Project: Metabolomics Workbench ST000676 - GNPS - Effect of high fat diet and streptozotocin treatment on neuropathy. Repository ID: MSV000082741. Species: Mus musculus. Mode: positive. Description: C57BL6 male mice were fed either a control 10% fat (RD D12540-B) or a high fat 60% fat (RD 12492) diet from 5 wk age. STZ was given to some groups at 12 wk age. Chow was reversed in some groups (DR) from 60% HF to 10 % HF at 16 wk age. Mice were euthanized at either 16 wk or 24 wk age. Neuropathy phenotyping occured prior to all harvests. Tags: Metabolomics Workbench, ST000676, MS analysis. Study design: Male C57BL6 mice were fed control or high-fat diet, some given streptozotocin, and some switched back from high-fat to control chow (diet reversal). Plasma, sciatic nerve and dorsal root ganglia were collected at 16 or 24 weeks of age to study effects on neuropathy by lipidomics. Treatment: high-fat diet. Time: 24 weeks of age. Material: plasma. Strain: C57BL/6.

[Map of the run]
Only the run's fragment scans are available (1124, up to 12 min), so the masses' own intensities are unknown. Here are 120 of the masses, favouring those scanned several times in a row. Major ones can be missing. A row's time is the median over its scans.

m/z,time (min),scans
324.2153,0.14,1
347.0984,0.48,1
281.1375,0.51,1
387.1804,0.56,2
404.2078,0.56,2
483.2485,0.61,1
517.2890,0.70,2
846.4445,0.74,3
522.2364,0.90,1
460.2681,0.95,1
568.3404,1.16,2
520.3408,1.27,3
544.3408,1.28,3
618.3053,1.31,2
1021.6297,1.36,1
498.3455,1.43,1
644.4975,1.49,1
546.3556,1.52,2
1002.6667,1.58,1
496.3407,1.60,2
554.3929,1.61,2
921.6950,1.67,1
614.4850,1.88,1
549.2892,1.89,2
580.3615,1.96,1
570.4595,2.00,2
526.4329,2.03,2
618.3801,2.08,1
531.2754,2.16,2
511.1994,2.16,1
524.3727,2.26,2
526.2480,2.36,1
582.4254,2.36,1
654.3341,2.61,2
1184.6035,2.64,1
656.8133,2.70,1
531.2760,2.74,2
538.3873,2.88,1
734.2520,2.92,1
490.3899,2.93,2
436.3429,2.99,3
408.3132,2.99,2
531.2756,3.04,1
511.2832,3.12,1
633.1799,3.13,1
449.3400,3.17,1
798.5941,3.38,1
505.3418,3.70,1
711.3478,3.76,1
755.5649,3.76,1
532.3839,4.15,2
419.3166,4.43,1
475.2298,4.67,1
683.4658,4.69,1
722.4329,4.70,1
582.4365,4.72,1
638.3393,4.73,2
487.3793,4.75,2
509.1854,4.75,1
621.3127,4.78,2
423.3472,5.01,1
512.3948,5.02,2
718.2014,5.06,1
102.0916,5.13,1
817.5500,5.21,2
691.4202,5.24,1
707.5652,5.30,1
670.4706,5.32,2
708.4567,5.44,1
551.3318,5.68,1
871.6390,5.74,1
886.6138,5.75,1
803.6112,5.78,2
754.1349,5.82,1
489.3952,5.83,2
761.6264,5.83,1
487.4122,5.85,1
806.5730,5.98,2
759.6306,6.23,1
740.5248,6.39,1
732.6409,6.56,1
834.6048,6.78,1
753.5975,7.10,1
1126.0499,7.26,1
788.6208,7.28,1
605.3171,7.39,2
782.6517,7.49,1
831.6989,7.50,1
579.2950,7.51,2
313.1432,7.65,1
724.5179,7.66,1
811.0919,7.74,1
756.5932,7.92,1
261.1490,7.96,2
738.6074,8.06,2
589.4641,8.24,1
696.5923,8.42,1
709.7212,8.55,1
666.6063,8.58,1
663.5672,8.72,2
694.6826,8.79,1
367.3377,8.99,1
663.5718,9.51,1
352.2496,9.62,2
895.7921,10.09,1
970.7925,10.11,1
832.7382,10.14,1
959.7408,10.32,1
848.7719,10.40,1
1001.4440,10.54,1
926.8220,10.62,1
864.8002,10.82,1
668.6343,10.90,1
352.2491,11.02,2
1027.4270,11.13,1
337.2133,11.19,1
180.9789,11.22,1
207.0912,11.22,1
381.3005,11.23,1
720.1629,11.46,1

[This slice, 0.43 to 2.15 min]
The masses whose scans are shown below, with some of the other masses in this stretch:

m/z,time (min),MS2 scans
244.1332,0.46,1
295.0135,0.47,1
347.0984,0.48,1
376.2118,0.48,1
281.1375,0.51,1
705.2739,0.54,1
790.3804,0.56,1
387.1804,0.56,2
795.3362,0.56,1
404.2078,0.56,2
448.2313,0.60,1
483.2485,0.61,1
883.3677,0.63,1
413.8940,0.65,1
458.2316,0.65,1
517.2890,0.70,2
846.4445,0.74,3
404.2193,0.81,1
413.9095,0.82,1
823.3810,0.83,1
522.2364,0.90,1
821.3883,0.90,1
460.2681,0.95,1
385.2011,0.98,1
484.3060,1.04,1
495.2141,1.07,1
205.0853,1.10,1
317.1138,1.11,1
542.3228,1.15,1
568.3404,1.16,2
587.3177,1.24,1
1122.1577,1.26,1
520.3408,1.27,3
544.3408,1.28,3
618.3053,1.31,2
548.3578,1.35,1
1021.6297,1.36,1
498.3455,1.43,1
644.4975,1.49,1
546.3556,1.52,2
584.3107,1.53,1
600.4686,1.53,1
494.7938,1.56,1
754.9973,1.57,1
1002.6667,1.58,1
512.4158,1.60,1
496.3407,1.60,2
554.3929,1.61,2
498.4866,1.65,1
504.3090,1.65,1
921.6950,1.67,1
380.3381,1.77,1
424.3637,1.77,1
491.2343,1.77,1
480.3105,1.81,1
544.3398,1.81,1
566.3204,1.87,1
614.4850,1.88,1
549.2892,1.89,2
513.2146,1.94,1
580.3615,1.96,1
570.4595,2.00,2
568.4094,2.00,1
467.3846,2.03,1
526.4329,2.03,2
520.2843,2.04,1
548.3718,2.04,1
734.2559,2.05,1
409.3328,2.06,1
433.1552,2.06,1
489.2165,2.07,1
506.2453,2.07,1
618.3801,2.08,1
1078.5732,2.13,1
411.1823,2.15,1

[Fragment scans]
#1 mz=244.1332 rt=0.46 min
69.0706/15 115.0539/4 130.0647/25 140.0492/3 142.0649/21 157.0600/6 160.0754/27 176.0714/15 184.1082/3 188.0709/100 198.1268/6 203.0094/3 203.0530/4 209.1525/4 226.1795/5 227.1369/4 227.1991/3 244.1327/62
Likely formula C15H17NO2 ([M+H]+, ion C15H18NO2+). Estimated probability 0.83. Likely class: Indoles and derivatives.
Annotated peaks:
m/z 69.0706 C5H9+ (C10H9NO2 lost)
m/z 115.0539 C9H7+ (C6H11NO2 lost)
m/z 130.0647 C9H8N+ (C6H10O2 lost)
m/z 142.0649 C10H8N+ (C5H10O2 lost)
m/z 160.0754 C10H10NO+ (C5H8O lost)
m/z 176.0714 C10H10NO2+ (C5H8 lost)
m/z 188.0709 C11H10NO2+ (C4H8 lost)
m/z 198.1268 C14H16N+ (CH2O2 lost)
m/z 244.1327 C15H18NO2+ (precursor)

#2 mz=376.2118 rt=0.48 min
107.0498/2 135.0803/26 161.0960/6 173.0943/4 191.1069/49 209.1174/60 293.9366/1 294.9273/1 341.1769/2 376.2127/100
C21H26O5, seen as [M+NH4]+. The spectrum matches Bisphenol A (2,3-dihydroxypropyl) glycidyl ether, CC(C)(c1ccc(OCC(O)CO)cc1)c1ccc(OCC2CO2)cc1 (MSI level 2). No standard was run, so an isomer is possible.
Annotated peaks:
m/z 135.0803 C9H11O+
m/z 161.0960 C11H13O+
m/z 191.1069 C12H15O2+ (piece *C(C)(C)c1ccc(OCC2CO2)cc1)
m/z 209.1174 C12H17O3+ (piece *C(C)(C)c1ccc(OCC(O)CO)cc1)
m/z 341.1769 C21H25O4+ (H2O + NH3 lost)
m/z 376.2127 C21H30NO5+ (precursor)

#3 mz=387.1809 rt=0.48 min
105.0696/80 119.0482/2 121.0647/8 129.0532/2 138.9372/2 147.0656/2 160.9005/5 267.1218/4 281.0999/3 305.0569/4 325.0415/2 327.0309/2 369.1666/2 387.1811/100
Tentatively Cc1ccc(C2OC3COC(c4ccc(C)cc4)OC3C(C(O)CO)O2)cc1 (C22H26O6, [M+H]+). Estimated probability 0.56.
Possible structures for C22H26O6 [M+H]+ (probability):
Cc1ccc(C2OC3COC(c4ccc(C)cc4)OC3C(C(O)CO)O2)cc1 (0.56)
Cc1ccccc1C1(C)OC2COC(c3ccccc3)OC2C(C(O)CO)O1 (0.04)
Cc1ccc(C2OCC(C3OC(c4ccc(C)cc4)OC3C(O)CO)O2)cc1 (0.04)
Cc1cccc(C2OC3COC(c4cccc(C)c4)OC3C(C(O)CO)O2)c1 (0.03)
something else (0.33)
Annotated peaks:
m/z 105.0696 C8H9+
m/z 121.0647 C8H9O+
m/z 267.1218 C14H19O5+ (C8H8O lost)
m/z 281.0999 C14H17O6+ (C8H10 lost)
m/z 387.1811 C22H27O6+ (precursor)

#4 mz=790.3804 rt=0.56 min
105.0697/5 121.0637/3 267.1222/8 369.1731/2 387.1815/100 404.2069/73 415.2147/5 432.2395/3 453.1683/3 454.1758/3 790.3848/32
Comes out with scan 3, and together they fit one molecule, C22H26O6, as [M+H]+ there and [2M+NH4]+ here. That would make the ion C44H56NO12+.
Annotated peaks:
m/z 105.0697 C8H9+
m/z 267.1222 C14H19O5+
m/z 387.1815 C22H27O6+
m/z 404.2069 C22H30NO6+
m/z 790.3848 C44H56NO12+ (precursor)

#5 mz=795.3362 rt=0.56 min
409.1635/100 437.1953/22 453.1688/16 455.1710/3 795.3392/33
Elutes with scan 3, and the two masses fit one molecule, C22H26O6, as [M+H]+ there and [2M+Na]+ here. The ion is then C44H52NaO12+.

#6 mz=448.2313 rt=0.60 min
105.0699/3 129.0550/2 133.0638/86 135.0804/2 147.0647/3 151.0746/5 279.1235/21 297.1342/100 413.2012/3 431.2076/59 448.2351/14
Likely formula C24H30O7 ([M+NH4]+, ion C24H34NO7+). Estimated probability 0.97.
Annotated peaks:
m/z 133.0638 C9H9O+
m/z 151.0746 C9H11O2+
m/z 279.1235 C15H19O5+ (C9H15NO2 lost)
m/z 297.1342 C15H21O6+ (C9H13NO lost)
m/z 431.2076 C24H31O7+ (NH3 lost)
m/z 448.2351 C24H34NO7+ (precursor)

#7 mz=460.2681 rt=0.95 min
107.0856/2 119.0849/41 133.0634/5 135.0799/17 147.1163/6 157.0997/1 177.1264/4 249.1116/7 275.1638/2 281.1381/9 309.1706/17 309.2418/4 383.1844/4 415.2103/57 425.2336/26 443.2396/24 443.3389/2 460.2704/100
Likely formula C26H34O6 ([M+NH4]+, ion C26H38NO6+). Estimated probability 0.93.
Annotated peaks:
m/z 119.0849 C9H11+
m/z 135.0799 C9H11O+
m/z 147.1163 C11H15+
m/z 177.1264 C12H17O+
m/z 249.1116 C14H17O4+
m/z 281.1381 C15H21O5+ (C11H17NO lost)
m/z 309.1706 C17H25O5+ (C9H13NO lost)
m/z 309.2418 C19H33O3+ (C7H5NO3 lost)
m/z 383.1844 C23H27O5+
m/z 415.2103 C24H31O6+ (C2H7N lost)
m/z 425.2336 C26H33O5+ (H2O + NH3 lost)
m/z 443.2396 C26H35O6+ (NH3 lost)
m/z 460.2704 C26H38NO6+ (precursor)

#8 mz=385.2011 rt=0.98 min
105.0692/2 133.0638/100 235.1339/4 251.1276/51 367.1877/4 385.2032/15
Ion formula C23H29O5+; adduct and structure open. Estimated probability 0.99.
Annotated peaks:
m/z 133.0638 C9H9O+
m/z 235.1339 C14H19O3+ (C9H10O2 lost)
m/z 251.1276 C14H19O4+ (C9H10O lost)
m/z 385.2032 C23H29O5+ (precursor)

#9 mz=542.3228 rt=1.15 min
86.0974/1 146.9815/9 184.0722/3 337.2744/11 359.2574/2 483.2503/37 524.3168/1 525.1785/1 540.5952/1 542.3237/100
Likely formula C26H50NO7P ([M+Na]+, ion C26H50NNaO7P+). Estimated probability 0.96. Likely class: Glycerophospholipids.
Annotated peaks:
m/z 146.9815 C2H5NaO4P+
m/z 337.2744 C21H37O3+
m/z 483.2503 C23H41NaO7P+ (C3H9N lost)
m/z 542.3237 C26H50NNaO7P+ (precursor)

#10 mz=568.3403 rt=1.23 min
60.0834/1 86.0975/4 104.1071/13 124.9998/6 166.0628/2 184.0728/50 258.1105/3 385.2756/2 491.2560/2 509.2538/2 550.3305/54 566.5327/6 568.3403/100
lysophosphatidylcholine; LPC 22:6; C30H50NO7P; [M+H]+.
Annotated peaks:
m/z 86.0975 C5H12N+
m/z 104.1071 C5H14NO+
m/z 124.9998 C2H6O4P+
m/z 166.0628 C5H13NO3P+
m/z 184.0728 C5H15NO4P+
m/z 385.2756 C25H37O3+ (C5H14NO4P lost)
m/z 550.3305 C30H49NO6P+ (H2O lost)
m/z 568.3403 C30H51NO7P+ (precursor)

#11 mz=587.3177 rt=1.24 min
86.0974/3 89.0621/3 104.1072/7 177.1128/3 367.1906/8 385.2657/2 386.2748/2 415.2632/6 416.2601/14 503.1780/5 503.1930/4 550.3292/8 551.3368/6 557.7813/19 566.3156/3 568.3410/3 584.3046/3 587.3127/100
Losses from the precursor: HCl to 551.3368. Small ions: 104.1072 C5H14NO+, 86.0974 C5H12N+. Commonly read as 104.1072 (choline), 86.0974 (leucine or isoleucine immonium), though other structures fit.

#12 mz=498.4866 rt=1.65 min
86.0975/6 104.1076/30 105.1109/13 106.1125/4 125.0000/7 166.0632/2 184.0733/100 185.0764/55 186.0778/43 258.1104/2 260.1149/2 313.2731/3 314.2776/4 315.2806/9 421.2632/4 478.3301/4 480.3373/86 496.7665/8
Small ions: 104.1076 C5H14NO+, 86.0975 C5H12N+. Commonly read as 104.1076 (choline), though other structures fit.

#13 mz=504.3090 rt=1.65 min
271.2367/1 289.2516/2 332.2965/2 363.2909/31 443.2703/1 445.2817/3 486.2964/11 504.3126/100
Level 3: LPE 20:3 | C25H46NO7P | [M+H]+. Double-bond position and branching are not determined.
Annotated peaks:
m/z 289.2516 C20H33O+
m/z 332.2965 C22H38NO+ (C3H9O6P lost)
m/z 363.2909 C23H39O3+ (C2H8NO4P lost)
m/z 486.2964 C25H45NO6P+ (H2O lost)
m/z 504.3126 C25H47NO7P+ (precursor)

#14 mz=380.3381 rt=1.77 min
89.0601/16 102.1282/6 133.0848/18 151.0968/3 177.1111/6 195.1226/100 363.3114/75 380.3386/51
Likely 3,6,9,12-Tetraoxatetracosan-1-ol, CCCCCCCCCCCCOCCOCCOCCOCCO or a close isomer (C20H42O5, [M+NH4]+). Estimated probability 0.79. Likely class: Organooxygen compounds.
Annotated peaks:
m/z 195.1226 C8H19O5+ (C12H27N lost)
m/z 363.3114 C20H43O5+ (NH3 lost)
m/z 380.3386 C20H46NO5+ (precursor)

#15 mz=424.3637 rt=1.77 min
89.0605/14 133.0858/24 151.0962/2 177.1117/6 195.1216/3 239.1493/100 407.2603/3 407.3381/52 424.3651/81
Likely Laureth-5, CCCCCCCCCCCCOCCOCCOCCOCCOCCO or a close isomer (C22H46O6, [M+NH4]+). Estimated probability 0.78. Likely class: Organooxygen compounds.
Annotated peaks:
m/z 239.1493 C10H23O6+ (C12H27N lost)
m/z 407.3381 C22H47O6+ (NH3 lost)
m/z 424.3651 C22H50NO6+ (precursor)

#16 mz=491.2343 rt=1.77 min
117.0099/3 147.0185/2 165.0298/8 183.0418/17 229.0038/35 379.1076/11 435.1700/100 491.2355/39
Tentative composition C23H41O7P2+. Estimated probability 0.59. Likely class: Benzene and substituted derivatives.
Annotated peaks:
m/z 165.0298 C5H10O4P+
m/z 379.1076 C15H25O7P2+ (C8H16 lost)
m/z 435.1700 C19H33O7P2+ (C4H8 lost)
m/z 491.2355 C23H41O7P2+ (precursor)

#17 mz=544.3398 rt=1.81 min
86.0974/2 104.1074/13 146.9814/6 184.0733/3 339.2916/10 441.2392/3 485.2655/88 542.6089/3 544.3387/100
Ion formula C26H52NNaO7P+; adduct and structure open. Estimated probability 1.00. Likely class: Glycerophospholipids.
Annotated peaks:
m/z 104.1074 C5H14NO+
m/z 146.9814 C2H5NaO4P+
m/z 485.2655 C23H43NaO7P+ (C3H9N lost)
m/z 544.3387 C26H52NNaO7P+ (precursor)

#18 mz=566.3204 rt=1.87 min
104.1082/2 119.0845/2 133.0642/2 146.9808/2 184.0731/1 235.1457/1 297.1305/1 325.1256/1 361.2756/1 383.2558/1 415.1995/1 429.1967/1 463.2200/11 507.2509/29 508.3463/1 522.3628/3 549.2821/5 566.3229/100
Tentatively the lipid LPC 20:4 (C28H50NO7P, [M+Na]+). Another ion of the same compound would help confirm this. Estimated probability 0.55.
Annotated peaks:
m/z 119.0845 C9H11+
m/z 133.0642 C9H9O+
m/z 146.9808 C2H5NaO4P+
m/z 463.2200 C23H37NaO6P+ (C5H13NO lost)
m/z 507.2509 C25H41NaO7P+ (C3H9N lost)
m/z 566.3229 C28H50NNaO7P+ (precursor)

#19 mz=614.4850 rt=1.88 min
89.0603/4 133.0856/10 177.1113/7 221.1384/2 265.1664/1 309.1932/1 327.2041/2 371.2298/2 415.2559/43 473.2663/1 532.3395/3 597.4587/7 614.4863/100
Likely formula C31H64O10 ([M+NH4]+, ion C31H68NO10+). Estimated probability 0.84.
Possible structures for C31H64O10 [M+NH4]+ (probability):
CCCCCCCCCCCCCOCCOCCOCCOCCOCCOCCOCCOCCOCCO (0.05)
CCCCCCCC(CCCCC)OCCOCCOCCOCCOCCOCCOCCOCCOCCO (0.05)
CCCCCCCCCCCC(C)OCCOCCOCCOCCOCCOCCOCCOCCOCCO (in silico) (0.03)
something else (0.87)
Annotated peaks:
m/z 89.0603 C4H9O2+
m/z 133.0856 C6H13O3+
m/z 177.1113 C8H17O4+
m/z 221.1384 C10H21O5+
m/z 371.2298 C16H35O9+
m/z 415.2559 C18H39O10+ (C13H29N lost)
m/z 597.4587 C31H65O10+ (NH3 lost)
m/z 614.4863 C31H68NO10+ (precursor)

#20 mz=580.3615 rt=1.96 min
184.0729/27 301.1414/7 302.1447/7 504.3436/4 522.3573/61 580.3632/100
Candidate ion formulas, none certain: C28H55NO9P+, score 0.42.

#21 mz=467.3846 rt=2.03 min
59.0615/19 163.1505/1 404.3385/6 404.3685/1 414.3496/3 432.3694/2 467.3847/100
Small ions: 59.0615 C2H7N2+. Candidate ion formulas, none certain: C27H51N2O4+, score 0.26.

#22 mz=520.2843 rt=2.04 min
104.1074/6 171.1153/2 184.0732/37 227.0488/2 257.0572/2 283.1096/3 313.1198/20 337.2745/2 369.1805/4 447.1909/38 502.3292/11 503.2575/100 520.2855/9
Losses from the precursor: NH3 to 503.2575. Small ions: 104.1074 C5H14NO+. Candidate ion formulas, none certain: C28H43NO6P+, score 0.27.

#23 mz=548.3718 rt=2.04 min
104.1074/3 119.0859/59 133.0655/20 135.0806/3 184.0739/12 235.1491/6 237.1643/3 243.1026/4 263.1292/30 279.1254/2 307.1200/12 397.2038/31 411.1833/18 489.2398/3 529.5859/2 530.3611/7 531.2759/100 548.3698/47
Ion formula C28H55NO7P+; adduct and structure open.

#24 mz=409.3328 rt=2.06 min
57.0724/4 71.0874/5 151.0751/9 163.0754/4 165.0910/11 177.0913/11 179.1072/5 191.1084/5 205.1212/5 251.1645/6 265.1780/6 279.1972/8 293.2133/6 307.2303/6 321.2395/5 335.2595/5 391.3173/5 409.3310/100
Candidate ion formulas, none certain: C25H45O4+, score 0.73. If right, neutral C25H44O4, [M+H]+. Assuming C25H45O4+: fragment formulas: 335.2595 C21H35O3+, 293.2133 C18H29O3+, 279.1972 C17H27O3+, 265.1780 C16H25O3+, 251.1645 C15H23O3+, 205.1212 C13H17O2+, 179.1072 C11H15O2+, 177.0913 C11H13O2+, 165.0910 C10H13O2+, 163.0754 C10H11O2+, 151.0751 C9H11O2+.

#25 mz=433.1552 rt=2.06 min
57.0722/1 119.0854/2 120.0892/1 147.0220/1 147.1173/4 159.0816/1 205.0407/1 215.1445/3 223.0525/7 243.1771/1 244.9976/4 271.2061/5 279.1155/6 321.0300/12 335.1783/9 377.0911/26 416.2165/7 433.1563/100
Losses from the precursor: C4H8 to 377.0911, H3PO4 to 335.1783. Small ions: 147.1173 C11H15+, 119.0854 C9H11+.

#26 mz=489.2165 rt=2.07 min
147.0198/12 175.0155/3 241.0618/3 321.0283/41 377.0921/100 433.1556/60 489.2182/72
Tentative composition C23H39O7P2+. Another ion of the same compound would help confirm this. Estimated probability 0.79.
Annotated peaks:
m/z 147.0198 C5H8O3P+
m/z 321.0283 C11H15O7P2+ (C12H24 lost)
m/z 377.0921 C15H23O7P2+ (C8H16 lost)
m/z 433.1556 C19H31O7P2+ (C4H8 lost)
m/z 489.2182 C23H39O7P2+ (precursor)

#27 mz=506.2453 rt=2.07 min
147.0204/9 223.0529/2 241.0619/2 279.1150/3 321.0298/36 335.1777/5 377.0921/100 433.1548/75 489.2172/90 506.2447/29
Likely formula C23H38O7P2 ([M+NH4]+, ion C23H42NO7P2+). Estimated probability 0.81.
Possible structures for C23H38O7P2 [M+NH4]+ (probability):
CC(C)(C)c1cc(C(C)(C)C)c(OP2OCC3(CO2)COP(=O)(O)OC3)c(C(C)(C)C)c1 (in silico) (0.18)
something else (0.82)
Annotated peaks:
m/z 147.0204 C5H8O3P+
m/z 321.0298 C11H15O7P2+ (C12H27N lost)
m/z 335.1777 C19H28O3P+
m/z 377.0921 C15H23O7P2+ (C8H19N lost)
m/z 433.1548 C19H31O7P2+ (C4H11N lost)
m/z 489.2172 C23H39O7P2+ (NH3 lost)
m/z 506.2447 C23H42NO7P2+ (precursor)

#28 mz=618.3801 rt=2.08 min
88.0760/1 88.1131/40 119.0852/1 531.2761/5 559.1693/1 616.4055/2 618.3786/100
Small ions: 88.1131 C5H14N+. Candidate ion formulas, none certain: C38H52NO6+, score 0.17.

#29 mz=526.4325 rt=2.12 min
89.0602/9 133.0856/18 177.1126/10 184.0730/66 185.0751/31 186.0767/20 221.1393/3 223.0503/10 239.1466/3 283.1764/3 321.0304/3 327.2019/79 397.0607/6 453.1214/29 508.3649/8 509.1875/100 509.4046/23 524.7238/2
Losses from the precursor: NH3 to 509.4046. Small ions: 89.0602 C4H9O2+.

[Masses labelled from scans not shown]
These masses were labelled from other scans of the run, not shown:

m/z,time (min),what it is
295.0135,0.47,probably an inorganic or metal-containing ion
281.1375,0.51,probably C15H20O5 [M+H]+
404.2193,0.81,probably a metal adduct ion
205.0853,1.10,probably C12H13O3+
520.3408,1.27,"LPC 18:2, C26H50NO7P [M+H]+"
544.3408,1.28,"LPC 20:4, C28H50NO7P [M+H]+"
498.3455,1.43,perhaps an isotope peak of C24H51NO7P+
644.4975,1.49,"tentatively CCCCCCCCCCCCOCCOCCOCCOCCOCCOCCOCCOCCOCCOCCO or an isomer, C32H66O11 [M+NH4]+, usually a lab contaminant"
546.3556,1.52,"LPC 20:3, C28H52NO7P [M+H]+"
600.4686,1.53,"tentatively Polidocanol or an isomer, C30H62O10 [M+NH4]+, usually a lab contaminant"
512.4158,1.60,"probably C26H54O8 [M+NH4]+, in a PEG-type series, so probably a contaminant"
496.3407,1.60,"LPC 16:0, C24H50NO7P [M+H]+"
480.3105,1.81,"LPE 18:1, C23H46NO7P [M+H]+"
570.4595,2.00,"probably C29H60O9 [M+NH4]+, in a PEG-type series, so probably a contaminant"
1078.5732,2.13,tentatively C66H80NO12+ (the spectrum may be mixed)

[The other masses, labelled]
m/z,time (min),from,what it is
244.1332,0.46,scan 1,probably C15H17NO2 [M+H]+
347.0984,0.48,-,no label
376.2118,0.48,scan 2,"putatively Bisphenol A (2,3-dihydroxypropyl) glycidyl ether, C21H26O5 [M+NH4]+, usually a lab contaminant"
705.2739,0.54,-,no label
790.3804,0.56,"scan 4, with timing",probably [2M+NH4]+ of the molecule that gives 387.1804 (C22H26O6)
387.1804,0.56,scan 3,"tentatively Cc1ccc(C2OC3COC(c4ccc(C)cc4)OC3C(C(O)CO)O2)cc1, C22H26O6 [M+H]+"
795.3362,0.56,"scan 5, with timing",probably [2M+Na]+ of the molecule that gives 387.1804 (C22H26O6)
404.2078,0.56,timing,probably [M+NH4]+ of the molecule that gives 387.1804 (C22H26O6)
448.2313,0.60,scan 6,probably C24H30O7 [M+NH4]+
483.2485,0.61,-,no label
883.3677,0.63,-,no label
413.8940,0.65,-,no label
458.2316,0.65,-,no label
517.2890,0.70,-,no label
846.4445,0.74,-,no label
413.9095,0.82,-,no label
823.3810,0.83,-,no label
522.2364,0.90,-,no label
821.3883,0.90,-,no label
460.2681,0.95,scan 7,probably C26H34O6 [M+NH4]+
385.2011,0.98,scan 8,C23H29O5+
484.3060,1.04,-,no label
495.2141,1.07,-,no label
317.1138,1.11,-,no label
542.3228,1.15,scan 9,probably C26H50NO7P [M+Na]+
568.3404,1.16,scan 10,"LPC 22:6, C30H50NO7P [M+H]+"
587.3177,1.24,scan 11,no label
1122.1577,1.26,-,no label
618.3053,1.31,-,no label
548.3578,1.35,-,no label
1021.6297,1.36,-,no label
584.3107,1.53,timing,probably [M+K]+ of the molecule that gives 546.3556 (LPC 20:3)
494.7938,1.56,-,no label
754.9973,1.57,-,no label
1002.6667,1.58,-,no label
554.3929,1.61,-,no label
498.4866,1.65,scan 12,no label
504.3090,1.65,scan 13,"LPE 20:3, C25H46NO7P [M+H]+"
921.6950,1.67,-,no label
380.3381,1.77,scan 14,"likely 3,6,9,12-Tetraoxatetracosan-1-ol or an isomer, C20H42O5 [M+NH4]+, usually a lab contaminant"
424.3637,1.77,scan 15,"likely Laureth-5 or an isomer, C22H46O6 [M+NH4]+, usually a lab contaminant"
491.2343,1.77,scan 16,tentatively C23H41O7P2+
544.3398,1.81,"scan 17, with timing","C26H52NNaO7P+, though it may just be [M+H]+ of the molecule that gives 566.3204 (tentatively LPC 20:4)"
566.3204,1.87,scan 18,"tentatively LPC 20:4, C28H50NO7P [M+Na]+"
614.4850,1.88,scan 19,"probably C31H64O10 [M+NH4]+, in a PEG-type series, so probably a contaminant"
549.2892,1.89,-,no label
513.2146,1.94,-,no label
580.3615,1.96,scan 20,no label
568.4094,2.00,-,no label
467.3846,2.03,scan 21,no label
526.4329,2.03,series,"likely an ethoxylated polymer, in a series 44.026 Da apart in neutral mass"
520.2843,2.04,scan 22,no label
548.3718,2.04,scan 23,probably C28H55NO7P+
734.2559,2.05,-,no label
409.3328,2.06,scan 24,no label
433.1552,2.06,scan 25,no label
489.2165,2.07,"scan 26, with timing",probably [M+H]+ of the molecule that gives 506.2453 (C23H38O7P2)
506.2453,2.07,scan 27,probably C23H38O7P2 [M+NH4]+
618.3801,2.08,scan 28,no label
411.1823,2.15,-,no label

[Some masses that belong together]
- At 0.56 min, 4 masses probably come from one molecule, tentatively Cc1ccc(C2OC3COC(c4ccc(C)cc4)OC3C(C(O)CO)O2)cc1 (C22H26O6): 387.1804 [M+H]+, 404.2078 [M+NH4]+, 795.3362 [2M+Na]+ and 790.3804 [2M+NH4]+.
- At 1.52 min, 2 masses probably come from one molecule, LPC 20:3 (C28H52NO7P): 546.3556 [M+H]+ and 584.3107 [M+K]+.
- At 2.07 min, 2 masses probably come from one molecule, C23H38O7P2: 506.2453 [M+NH4]+ and 489.2165 [M+H]+.